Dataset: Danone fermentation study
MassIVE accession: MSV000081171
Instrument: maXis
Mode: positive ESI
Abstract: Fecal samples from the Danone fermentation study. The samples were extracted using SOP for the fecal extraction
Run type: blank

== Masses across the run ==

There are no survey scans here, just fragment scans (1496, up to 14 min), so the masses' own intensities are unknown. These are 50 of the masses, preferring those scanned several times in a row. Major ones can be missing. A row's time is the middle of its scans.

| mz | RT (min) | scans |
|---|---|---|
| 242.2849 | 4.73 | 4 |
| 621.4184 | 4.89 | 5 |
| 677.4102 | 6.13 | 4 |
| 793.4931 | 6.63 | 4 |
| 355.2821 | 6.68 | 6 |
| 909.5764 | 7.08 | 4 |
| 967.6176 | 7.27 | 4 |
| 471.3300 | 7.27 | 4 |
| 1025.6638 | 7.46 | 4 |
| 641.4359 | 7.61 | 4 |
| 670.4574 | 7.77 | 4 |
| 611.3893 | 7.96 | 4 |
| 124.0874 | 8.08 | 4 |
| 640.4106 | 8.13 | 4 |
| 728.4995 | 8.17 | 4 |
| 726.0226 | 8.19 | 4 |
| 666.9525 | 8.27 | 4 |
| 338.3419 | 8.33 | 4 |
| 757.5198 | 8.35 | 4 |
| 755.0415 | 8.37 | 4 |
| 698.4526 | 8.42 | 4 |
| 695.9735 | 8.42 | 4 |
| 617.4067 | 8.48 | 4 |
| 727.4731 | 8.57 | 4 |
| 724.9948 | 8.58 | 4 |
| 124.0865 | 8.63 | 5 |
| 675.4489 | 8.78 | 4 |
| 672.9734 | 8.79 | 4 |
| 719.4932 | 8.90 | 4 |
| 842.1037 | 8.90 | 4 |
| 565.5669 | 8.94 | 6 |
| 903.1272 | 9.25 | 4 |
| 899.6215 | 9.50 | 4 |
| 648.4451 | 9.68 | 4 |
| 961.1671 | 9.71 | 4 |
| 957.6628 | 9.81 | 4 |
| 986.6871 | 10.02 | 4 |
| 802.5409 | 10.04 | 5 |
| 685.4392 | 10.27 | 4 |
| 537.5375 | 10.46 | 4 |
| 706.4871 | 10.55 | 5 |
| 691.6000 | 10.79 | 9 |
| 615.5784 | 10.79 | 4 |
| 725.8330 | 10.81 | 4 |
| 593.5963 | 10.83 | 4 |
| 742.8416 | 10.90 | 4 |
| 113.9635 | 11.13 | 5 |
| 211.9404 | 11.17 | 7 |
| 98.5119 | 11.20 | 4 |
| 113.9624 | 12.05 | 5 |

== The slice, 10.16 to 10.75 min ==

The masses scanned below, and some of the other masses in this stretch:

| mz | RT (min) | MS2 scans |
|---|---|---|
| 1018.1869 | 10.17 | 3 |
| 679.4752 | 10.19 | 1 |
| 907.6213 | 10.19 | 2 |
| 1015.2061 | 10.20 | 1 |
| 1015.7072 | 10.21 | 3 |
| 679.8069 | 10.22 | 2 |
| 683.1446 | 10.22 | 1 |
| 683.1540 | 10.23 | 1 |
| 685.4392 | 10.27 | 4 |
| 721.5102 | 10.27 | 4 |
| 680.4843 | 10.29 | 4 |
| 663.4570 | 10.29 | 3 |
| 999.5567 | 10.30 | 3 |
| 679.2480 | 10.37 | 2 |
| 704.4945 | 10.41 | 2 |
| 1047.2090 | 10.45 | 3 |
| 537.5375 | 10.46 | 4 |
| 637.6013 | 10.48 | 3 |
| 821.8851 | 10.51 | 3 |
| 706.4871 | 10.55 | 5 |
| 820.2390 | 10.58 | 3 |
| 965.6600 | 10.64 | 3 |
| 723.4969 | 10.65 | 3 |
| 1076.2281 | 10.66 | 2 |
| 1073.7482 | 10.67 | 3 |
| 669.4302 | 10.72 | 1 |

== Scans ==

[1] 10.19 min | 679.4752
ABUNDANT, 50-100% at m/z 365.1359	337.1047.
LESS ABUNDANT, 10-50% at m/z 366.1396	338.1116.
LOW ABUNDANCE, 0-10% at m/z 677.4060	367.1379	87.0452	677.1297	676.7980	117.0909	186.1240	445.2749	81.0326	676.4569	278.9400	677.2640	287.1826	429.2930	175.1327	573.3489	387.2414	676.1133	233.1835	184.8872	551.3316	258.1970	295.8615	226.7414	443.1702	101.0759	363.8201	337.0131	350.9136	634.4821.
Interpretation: Tentative formulas, best first: C37H68NaO9+, score 0.20.

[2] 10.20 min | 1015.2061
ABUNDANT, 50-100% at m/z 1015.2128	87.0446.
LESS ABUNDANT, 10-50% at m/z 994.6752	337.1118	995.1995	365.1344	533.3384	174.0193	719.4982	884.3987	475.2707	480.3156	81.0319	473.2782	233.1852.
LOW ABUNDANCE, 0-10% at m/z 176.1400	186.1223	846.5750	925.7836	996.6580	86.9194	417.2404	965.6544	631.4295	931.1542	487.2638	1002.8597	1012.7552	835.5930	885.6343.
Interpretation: Precursor loses HF to 995.1995. Fragments with one fitting formula: 87.0446 C4H7O2+.

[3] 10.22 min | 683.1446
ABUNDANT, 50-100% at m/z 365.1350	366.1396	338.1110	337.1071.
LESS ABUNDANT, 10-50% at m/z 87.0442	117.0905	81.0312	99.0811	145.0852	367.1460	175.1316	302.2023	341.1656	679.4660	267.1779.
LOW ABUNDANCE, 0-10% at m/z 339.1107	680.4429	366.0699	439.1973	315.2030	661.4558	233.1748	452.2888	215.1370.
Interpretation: Fragments with one fitting formula: 99.0811 C6H11O+, 87.0442 C4H7O2+.

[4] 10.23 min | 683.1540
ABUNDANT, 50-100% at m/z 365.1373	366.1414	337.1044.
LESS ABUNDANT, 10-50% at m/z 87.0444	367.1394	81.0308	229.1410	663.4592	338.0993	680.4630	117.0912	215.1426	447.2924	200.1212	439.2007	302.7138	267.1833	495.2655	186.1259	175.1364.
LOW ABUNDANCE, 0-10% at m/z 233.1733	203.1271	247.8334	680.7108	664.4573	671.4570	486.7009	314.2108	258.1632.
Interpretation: Fragments with one fitting formula: 117.0912 C6H13O2+, 87.0444 C4H7O2+.

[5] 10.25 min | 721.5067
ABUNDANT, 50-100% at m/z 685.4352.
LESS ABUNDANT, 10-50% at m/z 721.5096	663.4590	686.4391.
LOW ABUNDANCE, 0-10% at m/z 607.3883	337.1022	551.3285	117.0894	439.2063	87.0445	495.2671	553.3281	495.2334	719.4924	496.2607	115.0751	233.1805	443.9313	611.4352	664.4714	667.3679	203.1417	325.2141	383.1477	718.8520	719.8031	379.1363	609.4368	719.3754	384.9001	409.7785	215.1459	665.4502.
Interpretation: Ion formula probably C44H70N2O4P+. This ion alone may not settle the call. Much of the strong signal is not assigned to this ion.

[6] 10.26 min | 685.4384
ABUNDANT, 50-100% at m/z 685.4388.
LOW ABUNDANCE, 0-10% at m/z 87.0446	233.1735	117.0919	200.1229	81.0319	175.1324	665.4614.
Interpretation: Ion formula probably C42H63NaO4P+. This ion alone may not settle the call.

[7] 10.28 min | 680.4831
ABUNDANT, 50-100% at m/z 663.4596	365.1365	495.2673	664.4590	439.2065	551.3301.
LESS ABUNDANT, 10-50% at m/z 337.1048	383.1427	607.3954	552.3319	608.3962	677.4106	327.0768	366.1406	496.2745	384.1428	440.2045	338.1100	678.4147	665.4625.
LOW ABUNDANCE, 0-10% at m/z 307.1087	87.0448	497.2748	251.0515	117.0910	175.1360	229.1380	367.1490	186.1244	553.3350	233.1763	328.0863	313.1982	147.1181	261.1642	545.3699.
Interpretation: Ion formula probably C42H67NO4P+. A better scan would help confirm this.

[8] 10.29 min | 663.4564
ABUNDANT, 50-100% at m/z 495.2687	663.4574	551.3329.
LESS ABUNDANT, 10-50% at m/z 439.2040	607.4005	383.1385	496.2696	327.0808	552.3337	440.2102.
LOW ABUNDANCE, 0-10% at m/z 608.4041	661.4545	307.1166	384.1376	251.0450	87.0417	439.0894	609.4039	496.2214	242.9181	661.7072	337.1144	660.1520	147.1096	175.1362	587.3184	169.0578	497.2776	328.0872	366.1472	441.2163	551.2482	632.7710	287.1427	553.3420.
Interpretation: The ion is C42H64O4P+.

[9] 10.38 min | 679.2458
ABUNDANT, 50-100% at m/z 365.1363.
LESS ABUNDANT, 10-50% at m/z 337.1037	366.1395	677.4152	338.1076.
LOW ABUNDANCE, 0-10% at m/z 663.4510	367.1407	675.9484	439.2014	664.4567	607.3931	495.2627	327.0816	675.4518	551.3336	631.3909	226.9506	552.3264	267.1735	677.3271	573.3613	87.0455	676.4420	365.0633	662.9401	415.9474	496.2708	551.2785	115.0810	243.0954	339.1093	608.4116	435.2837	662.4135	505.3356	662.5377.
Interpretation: Ion formula probably C35H35N8O5S+. A better scan would help confirm this. Estimated probability 0.73.
Structure candidates for C35H34N8O5S [M+H]+, most likely first: [C-]#[N+]C(=Cc1cc2c(s1)-c1ccc(N(C)CCOC(=O)NCc3ccc(COc4nc(N)nc5nc[nH]c45)cc3)cc1C2(C)C)C(=O)OC: 13% | COC(=O)C(C#N)=Cc1cc2c(s1)-c1ccc(N(C)CCOC(=O)NCc3ccc(COc4nc(N)nc5nc[nH]c45)cc3)cc1C2(C)C: 8% | none of these: 79%

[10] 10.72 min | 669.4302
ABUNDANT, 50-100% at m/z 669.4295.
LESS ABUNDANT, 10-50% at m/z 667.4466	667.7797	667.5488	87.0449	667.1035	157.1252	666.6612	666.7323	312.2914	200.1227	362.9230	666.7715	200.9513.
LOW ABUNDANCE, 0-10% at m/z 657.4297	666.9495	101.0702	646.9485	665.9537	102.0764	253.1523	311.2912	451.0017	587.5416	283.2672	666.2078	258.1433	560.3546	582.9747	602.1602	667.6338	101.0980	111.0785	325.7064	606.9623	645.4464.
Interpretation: Fragments with one fitting formula: 101.0702 C4H9N2O+, 87.0449 C4H7O2+.

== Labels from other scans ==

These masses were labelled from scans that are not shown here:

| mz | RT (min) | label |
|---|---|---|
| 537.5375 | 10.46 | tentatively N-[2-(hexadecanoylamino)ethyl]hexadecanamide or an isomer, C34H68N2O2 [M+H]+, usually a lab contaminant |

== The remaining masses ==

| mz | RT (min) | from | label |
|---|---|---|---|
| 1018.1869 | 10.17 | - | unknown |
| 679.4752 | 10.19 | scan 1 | unknown |
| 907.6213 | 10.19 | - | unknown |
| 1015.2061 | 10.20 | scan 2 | unknown |
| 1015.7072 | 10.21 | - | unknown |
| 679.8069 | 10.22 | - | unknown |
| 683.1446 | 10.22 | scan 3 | unknown |
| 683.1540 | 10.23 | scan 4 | unknown |
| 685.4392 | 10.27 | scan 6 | tentatively C42H63NaO4P+ |
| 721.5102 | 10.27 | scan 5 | tentatively C44H70N2O4P+ (the spectrum may be mixed) |
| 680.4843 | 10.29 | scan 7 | tentatively C42H67NO4P+ |
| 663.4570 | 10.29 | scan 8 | probably C42H64O4P+ |
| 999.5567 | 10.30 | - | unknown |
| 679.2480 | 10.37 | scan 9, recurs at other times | tentatively C35H35N8O5S+ (perhaps background, or a peak's tail) |
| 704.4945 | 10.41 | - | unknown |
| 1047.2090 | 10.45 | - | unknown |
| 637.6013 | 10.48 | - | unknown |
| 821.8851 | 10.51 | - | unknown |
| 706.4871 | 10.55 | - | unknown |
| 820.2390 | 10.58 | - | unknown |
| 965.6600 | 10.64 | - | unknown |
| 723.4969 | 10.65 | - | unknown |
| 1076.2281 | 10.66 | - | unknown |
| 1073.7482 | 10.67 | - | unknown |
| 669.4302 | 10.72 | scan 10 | unknown |